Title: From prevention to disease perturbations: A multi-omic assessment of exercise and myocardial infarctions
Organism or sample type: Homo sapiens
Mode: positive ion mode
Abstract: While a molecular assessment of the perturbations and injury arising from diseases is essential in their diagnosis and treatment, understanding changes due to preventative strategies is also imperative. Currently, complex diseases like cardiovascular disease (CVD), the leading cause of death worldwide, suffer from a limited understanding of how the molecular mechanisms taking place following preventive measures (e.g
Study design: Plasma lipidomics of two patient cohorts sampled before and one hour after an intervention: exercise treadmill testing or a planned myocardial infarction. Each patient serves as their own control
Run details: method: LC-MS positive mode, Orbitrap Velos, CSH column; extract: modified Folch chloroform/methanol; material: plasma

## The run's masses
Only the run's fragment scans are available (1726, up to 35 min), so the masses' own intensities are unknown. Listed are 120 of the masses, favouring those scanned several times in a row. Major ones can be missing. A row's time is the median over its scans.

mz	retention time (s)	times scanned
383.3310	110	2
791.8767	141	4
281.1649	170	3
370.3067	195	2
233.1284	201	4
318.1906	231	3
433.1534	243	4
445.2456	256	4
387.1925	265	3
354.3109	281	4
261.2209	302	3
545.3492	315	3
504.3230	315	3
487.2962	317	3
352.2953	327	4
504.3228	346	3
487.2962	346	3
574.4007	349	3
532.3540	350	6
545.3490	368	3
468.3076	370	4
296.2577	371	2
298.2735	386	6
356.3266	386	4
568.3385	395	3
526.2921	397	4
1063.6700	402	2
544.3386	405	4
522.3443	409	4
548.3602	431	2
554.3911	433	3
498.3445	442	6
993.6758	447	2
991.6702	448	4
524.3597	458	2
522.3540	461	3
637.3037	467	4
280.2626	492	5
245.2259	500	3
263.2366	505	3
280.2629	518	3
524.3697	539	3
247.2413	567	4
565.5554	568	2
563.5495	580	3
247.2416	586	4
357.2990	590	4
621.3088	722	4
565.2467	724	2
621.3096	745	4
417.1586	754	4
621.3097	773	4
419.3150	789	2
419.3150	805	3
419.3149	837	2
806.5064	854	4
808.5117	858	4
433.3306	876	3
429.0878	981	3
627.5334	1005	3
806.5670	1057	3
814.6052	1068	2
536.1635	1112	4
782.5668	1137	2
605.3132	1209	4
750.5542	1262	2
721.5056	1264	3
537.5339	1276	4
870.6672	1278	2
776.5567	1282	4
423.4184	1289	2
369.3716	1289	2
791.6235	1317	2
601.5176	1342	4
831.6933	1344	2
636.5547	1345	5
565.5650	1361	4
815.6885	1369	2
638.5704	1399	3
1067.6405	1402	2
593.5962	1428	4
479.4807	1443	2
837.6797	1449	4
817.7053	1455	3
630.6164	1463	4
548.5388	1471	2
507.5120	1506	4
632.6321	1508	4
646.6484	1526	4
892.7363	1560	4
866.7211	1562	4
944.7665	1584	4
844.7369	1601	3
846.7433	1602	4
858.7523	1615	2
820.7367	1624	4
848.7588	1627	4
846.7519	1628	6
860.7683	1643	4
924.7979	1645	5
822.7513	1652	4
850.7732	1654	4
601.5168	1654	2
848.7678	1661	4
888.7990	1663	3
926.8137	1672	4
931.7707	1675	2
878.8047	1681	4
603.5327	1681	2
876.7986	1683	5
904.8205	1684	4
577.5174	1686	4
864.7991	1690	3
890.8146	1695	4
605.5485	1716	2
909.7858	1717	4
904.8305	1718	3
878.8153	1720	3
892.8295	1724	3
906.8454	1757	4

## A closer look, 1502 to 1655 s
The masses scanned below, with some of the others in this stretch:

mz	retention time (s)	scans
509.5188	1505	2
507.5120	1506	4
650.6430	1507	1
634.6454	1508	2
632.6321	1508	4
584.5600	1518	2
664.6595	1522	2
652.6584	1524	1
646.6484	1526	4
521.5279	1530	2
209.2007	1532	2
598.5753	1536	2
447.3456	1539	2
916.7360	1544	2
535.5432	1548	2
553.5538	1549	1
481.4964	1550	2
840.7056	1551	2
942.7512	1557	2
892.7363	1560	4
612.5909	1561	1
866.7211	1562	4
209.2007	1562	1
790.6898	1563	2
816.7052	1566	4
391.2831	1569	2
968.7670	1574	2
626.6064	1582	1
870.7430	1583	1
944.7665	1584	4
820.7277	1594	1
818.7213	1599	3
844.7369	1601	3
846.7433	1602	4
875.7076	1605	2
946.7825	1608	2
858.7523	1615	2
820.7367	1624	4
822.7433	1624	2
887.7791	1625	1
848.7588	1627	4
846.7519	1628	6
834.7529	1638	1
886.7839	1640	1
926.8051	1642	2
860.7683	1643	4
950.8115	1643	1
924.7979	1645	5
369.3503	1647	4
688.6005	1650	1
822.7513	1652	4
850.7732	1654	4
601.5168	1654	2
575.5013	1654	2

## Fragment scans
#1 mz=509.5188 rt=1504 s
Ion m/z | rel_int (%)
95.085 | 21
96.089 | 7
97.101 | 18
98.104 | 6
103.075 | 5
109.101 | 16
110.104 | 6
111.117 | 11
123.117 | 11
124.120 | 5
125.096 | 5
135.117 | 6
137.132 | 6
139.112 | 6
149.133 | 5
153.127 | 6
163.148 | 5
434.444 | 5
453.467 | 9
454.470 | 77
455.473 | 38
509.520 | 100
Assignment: By mass alone: 163.148 C12H19+, 153.127 C10H17O+, 149.133 C11H17+, 139.112 C9H15O+, 137.132 C10H17+, 135.117 C10H15+, 125.096 C8H13O+, 123.117 C9H15+, 111.117 C8H15+, 109.101 C8H13+, 103.075 C5H11O2+, 97.101 C7H13+, 95.085 C7H11+. No formula scored well. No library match.

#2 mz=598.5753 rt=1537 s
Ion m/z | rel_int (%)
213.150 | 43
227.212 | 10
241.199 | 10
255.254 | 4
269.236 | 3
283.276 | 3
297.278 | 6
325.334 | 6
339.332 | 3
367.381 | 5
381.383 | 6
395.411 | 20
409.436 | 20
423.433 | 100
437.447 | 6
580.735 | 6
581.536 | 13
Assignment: Ion formula probably C37H76NO4+. This scan alone may not settle the call. Some main peaks are unassigned, so the spectrum may be mixed.

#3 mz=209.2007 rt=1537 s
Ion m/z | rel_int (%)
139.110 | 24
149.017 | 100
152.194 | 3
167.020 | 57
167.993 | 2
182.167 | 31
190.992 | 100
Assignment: The ion is C13H25N2+. This scan alone may not settle the call. Some main peaks are unassigned, so the spectrum may be mixed.

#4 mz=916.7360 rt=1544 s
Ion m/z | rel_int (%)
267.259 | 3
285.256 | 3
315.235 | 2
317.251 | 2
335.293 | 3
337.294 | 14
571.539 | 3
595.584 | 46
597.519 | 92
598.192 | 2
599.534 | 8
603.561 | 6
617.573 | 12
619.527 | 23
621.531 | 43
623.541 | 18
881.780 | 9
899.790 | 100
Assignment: Ion formula probably C59H98NO6+.

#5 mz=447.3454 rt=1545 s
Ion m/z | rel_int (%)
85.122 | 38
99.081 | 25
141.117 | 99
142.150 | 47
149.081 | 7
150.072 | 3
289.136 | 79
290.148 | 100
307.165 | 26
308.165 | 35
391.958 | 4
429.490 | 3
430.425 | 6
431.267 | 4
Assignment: Ion formula probably C28H47O4+. Some main peaks are unassigned, so the spectrum may be mixed.

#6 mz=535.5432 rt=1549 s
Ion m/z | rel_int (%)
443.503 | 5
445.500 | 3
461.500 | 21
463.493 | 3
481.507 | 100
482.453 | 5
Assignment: Ion formula probably C36H71O2+. This scan alone may not settle the call.

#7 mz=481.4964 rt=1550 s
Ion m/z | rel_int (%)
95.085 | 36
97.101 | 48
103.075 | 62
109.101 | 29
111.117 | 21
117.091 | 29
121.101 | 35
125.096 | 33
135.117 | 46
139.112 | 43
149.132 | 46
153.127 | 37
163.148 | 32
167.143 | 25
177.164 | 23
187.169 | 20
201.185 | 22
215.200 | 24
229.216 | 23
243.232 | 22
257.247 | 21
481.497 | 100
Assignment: Tentatively Methyl hentriacontanoate, CCCCCCCCCCCCCCCCCCCCCCCCCCCCCCC(=O)OC or a related isomer (C32H64O2, [M+H]+). Confidence 0.51. Likely class: Fatty Acyls.
Peak formulas, by exact mass: 481.497 C32H65O2+ (precursor); 257.247 C16H33O2+; 243.232 C15H31O2+; 229.216 C14H29O2+; 215.200 C13H27O2+; 201.185 C12H25O2+; 187.169 C11H23O2+; 177.164 C13H21+; 167.143 C11H19O+; 163.148 C12H19+; 153.127 C10H17O+; 149.132 C11H17+; 139.112 C9H15O+; 135.117 C10H15+; 125.096 C8H13O+; 121.101 C9H13+; 117.091 C6H13O2+; 111.117 C8H15+; 109.101 C8H13+; 103.075 C5H11O2+; 97.101 C7H13+; 95.085 C7H11+
Chance of each structure for C32H64O2 [M+H]+: Methyl hentriacontanoate, CCCCCCCCCCCCCCCCCCCCCCCCCCCCCCC(=O)OC 0.21; ethyl triacontanoate, CCCCCCCCCCCCCCCCCCCCCCCCCCCCCC(=O)OCC 0.05; hexyl hexacosanoate, CCCCCCCCCCCCCCCCCCCCCCCCCC(=O)OCCCCCC 0.04; none of these 0.70

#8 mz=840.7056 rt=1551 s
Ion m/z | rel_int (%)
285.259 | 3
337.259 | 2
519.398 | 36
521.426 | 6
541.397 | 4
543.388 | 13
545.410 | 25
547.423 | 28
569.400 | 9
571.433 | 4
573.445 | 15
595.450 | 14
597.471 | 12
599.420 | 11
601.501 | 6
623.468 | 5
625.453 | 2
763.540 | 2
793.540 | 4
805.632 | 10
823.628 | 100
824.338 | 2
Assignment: Ion formula probably C53H94NO6+. Some main peaks are unassigned, so the spectrum may be mixed.

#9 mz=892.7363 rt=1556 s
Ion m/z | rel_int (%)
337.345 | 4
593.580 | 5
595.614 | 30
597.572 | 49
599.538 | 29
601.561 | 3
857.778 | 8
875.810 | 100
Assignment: Ion formula probably C57H98NO6+.

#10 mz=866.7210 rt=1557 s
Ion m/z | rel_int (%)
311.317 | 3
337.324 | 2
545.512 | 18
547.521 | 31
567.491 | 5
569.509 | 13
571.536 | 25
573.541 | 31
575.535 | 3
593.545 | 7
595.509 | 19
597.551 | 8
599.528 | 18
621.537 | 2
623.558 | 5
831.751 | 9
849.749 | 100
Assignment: Ion formula probably C55H96NO6+.

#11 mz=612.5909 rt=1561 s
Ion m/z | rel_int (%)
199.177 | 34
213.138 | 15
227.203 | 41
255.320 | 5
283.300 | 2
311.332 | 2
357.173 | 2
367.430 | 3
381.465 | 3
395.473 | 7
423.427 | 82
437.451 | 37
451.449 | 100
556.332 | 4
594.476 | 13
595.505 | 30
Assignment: Ion formula probably C38H78NO4+.

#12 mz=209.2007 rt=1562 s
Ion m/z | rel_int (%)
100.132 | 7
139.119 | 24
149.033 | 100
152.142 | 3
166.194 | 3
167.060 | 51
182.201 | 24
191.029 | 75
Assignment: The ion is C13H25N2+. This scan alone may not settle the call. Some main peaks are unassigned, so the spectrum may be mixed.

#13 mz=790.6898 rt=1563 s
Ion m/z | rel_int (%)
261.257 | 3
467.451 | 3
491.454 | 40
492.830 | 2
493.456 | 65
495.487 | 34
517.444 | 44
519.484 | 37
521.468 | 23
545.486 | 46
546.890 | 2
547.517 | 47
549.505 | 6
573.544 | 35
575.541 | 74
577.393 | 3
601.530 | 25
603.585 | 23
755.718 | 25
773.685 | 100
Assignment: Ion formula probably C49H92NO6+.

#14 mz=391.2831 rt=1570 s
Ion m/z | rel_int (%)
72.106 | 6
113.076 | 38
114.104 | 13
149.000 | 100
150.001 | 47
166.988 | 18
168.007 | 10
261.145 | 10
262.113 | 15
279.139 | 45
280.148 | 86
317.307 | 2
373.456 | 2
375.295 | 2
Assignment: The ion is C24H39O4+. This scan alone may not settle the call. Some main peaks are unassigned, so the spectrum may be mixed.

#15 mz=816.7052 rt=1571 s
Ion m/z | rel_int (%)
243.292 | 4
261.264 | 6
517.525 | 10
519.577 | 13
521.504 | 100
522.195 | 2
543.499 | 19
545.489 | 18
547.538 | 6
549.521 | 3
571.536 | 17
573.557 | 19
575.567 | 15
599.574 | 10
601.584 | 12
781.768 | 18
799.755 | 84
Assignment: Ion formula probably C51H94NO6+.

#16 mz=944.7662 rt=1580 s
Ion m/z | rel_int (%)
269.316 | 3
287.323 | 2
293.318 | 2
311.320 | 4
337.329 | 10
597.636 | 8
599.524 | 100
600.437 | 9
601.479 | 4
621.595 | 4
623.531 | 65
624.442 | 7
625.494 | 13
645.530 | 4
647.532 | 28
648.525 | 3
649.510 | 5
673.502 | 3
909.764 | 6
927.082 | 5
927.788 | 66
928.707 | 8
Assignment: Ion formula probably C61H102NO6+. This scan alone may not settle the call.

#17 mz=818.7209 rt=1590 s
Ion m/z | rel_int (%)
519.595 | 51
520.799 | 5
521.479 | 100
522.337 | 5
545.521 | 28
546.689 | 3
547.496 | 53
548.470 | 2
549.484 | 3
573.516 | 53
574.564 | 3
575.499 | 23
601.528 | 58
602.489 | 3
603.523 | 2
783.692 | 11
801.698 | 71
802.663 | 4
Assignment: The ion is C51H96NO6+. Confidence 1.00. Likely class: Glycerolipids.
Peak formulas, by exact mass: 801.698 C51H93O6+ (NH3 lost); 547.496 C35H65NO3+•

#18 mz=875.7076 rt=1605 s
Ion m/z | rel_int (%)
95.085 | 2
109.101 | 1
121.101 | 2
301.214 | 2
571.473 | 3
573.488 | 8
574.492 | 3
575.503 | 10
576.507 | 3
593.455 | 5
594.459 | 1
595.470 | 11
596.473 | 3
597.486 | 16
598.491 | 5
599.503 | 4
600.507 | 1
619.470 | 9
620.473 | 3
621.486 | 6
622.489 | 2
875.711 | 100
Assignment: Ion C55H96NaO6+, likely [M+Na]+ of C55H96O6; structure open. Confidence 0.97.
Peak formulas, by exact mass: 875.711 C55H96NaO6+ (precursor); 619.470 C39H64NaO4+; 573.488 C37H65O4+; 571.473 C37H63O4+; 301.214 C18H30NaO2+; 121.101 C9H13+; 109.101 C8H13+; 95.085 C7H11+

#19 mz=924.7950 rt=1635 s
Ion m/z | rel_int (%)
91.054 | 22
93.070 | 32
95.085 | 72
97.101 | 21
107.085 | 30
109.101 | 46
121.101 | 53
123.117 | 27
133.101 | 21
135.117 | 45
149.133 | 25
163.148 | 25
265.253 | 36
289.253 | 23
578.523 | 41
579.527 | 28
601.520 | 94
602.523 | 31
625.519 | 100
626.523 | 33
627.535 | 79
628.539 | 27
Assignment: triacylglycerol; TG 56:6; C59H102O6; [M+NH4]+.
Peak formulas, by exact mass: 627.535 C41H71O4+; 625.519 C41H69O4+; 601.520 C39H69O4+; 289.253 C20H33O+; 265.253 C18H33O+; 163.148 C12H19+; 149.133 C11H17+; 135.117 C10H15+; 133.101 C10H13+; 123.117 C9H15+; 121.101 C9H13+; 109.101 C8H13+; 107.085 C8H11+; 97.101 C7H13+; 95.085 C7H11+; 93.070 C7H9+; 91.054 C7H7+

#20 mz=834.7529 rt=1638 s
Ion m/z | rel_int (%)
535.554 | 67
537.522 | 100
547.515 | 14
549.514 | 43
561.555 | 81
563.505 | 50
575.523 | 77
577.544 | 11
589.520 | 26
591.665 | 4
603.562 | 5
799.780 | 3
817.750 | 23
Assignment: The ion is C52H100NO6+. Confidence 1.00. Likely class: Glycerolipids.
Peak formulas, by exact mass: 817.750 C52H99NO5+•; 589.520 C38H69O4+; 575.523 C34H71O6+; 563.505 C36H67O4+; 537.522 C35H69O3+

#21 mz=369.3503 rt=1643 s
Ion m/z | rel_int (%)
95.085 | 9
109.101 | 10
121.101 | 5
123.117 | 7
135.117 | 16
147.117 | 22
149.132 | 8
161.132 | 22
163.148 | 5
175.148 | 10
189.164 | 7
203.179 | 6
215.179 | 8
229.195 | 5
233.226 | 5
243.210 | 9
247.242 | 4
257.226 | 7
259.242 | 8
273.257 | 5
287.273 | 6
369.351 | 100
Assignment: The ion is C27H45+. Confidence 1.00. Likely class: Steroids and steroid derivatives.
Peak formulas, by exact mass: 369.351 C27H45+ (precursor); 287.273 C21H35+ (C6H10 lost); 273.257 C20H33+ (C7H12 lost); 259.242 C19H31+; 257.226 C19H29+; 247.242 C18H31+; 243.210 C18H27+; 233.226 C17H29+; 229.195 C17H25+; 215.179 C16H23+; 203.179 C15H23+; 189.164 C14H21+; 175.148 C13H19+; 163.148 C12H19+; 161.132 C12H17+; 149.132 C11H17+; 147.117 C11H15+; 135.117 C10H15+; 123.117 C9H15+; 121.101 C9H13+; 109.101 C8H13+; 95.085 C7H11+

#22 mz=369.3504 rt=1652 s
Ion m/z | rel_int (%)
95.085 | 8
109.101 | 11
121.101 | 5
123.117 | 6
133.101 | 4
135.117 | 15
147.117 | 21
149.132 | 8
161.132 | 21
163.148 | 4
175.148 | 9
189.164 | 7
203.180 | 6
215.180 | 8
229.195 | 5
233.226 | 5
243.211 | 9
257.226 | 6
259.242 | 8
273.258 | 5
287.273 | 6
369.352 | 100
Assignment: The ion is C27H45+. Confidence 1.00. Likely class: Steroids and steroid derivatives.
Peak formulas, by exact mass: 369.352 C27H45+ (precursor); 287.273 C21H35+ (C6H10 lost); 273.258 C20H33+ (C7H12 lost); 259.242 C19H31+; 257.226 C19H29+; 243.211 C18H27+; 233.226 C17H29+; 229.195 C17H25+; 215.180 C16H23+; 203.180 C15H23+; 189.164 C14H21+; 175.148 C13H19+; 163.148 C12H19+; 161.132 C12H17+; 149.132 C11H17+; 147.117 C11H15+; 135.117 C10H15+; 133.101 C10H13+; 123.117 C9H15+; 121.101 C9H13+; 109.101 C8H13+; 95.085 C7H11+

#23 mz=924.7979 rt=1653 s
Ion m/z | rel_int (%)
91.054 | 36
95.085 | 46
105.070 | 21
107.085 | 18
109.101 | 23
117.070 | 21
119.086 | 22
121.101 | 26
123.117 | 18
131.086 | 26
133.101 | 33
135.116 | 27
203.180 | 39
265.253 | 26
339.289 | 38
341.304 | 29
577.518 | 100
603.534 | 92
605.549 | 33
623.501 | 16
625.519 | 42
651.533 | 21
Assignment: Level 3: TG 56:6 | C59H102O6 | [M+NH4]+.
Peak formulas, by exact mass: 651.533 C43H71O4+; 625.519 C41H69O4+; 623.501 C41H67O4+; 605.549 C39H73O4+; 603.534 C39H71O4+; 577.518 C37H69O4+; 341.304 C21H41O3+; 339.289 C21H39O3+; 265.253 C18H33O+; 203.180 C15H23+; 135.116 C10H15+; 133.101 C10H13+; 131.086 C10H11+; 123.117 C9H15+; 121.101 C9H13+; 119.086 C9H11+; 117.070 C9H9+; 109.101 C8H13+; 107.085 C8H11+; 105.070 C8H9+; 95.085 C7H11+; 91.054 C7H7+

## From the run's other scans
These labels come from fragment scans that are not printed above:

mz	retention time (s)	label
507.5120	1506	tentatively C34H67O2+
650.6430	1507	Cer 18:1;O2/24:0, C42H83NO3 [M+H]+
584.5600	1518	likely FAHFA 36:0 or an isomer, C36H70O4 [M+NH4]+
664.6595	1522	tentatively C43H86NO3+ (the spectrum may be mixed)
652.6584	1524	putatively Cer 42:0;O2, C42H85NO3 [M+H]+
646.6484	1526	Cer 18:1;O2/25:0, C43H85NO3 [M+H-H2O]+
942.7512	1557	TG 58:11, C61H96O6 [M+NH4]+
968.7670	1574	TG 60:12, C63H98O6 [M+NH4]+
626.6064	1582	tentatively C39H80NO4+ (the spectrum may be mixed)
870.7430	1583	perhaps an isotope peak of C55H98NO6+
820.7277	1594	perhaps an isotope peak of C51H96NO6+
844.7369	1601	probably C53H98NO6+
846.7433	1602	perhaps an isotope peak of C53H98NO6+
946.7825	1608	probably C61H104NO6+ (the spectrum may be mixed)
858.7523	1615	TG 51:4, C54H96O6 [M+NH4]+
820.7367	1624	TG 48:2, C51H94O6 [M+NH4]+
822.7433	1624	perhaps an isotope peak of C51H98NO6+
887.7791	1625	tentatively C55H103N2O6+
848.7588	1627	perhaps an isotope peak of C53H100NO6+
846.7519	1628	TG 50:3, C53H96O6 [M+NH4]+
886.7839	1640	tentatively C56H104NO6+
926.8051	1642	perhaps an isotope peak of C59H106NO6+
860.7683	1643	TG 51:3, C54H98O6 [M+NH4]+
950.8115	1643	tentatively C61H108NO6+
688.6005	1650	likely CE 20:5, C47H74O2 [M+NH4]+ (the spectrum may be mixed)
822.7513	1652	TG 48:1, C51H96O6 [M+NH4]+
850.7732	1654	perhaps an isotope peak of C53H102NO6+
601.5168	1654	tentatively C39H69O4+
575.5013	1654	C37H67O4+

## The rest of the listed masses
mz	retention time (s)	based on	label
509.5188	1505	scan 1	unknown
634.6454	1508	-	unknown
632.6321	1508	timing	probably [M+H-H2O]+ of the molecule that gives 650.6430 (Cer 18:1;O2/24:0)
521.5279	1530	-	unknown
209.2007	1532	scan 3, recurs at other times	probably C13H25N2+ (the spectrum may be mixed) (perhaps background, or a peak's tail)
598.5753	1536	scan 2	tentatively C37H76NO4+ (the spectrum may be mixed)
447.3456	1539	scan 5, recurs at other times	tentatively C28H47O4+ (the spectrum may be mixed) (perhaps background, or a peak's tail)
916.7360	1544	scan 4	tentatively C59H98NO6+
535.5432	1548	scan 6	tentatively C36H71O2+
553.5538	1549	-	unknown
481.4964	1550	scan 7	tentatively Methyl hentriacontanoate or an isomer, C32H64O2 [M+H]+
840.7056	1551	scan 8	tentatively C53H94NO6+ (the spectrum may be mixed)
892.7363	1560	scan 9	tentatively C57H98NO6+
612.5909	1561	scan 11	tentatively C38H78NO4+
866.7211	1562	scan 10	tentatively C55H96NO6+
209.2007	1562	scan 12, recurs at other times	probably C13H25N2+ (the spectrum may be mixed) (perhaps background, or a peak's tail)
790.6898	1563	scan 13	tentatively C49H92NO6+
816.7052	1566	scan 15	tentatively C51H94NO6+
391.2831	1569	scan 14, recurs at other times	probably C24H39O4+ (the spectrum may be mixed) (perhaps background, or a peak's tail)
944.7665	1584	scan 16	tentatively C61H102NO6+
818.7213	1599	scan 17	C51H96NO6+
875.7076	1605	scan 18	probably C55H96O6 [M+Na]+
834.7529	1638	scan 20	C52H100NO6+
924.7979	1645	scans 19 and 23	TG 56:6, C59H102O6 [M+NH4]+
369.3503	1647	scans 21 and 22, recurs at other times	C27H45+ (perhaps background, or a peak's tail)

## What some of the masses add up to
- At 1507 s, 2 masses probably come from one molecule, Cer 18:1;O2/24:0 (C42H83NO3): 650.6430 [M+H]+ and 632.6321 [M+H-H2O]+.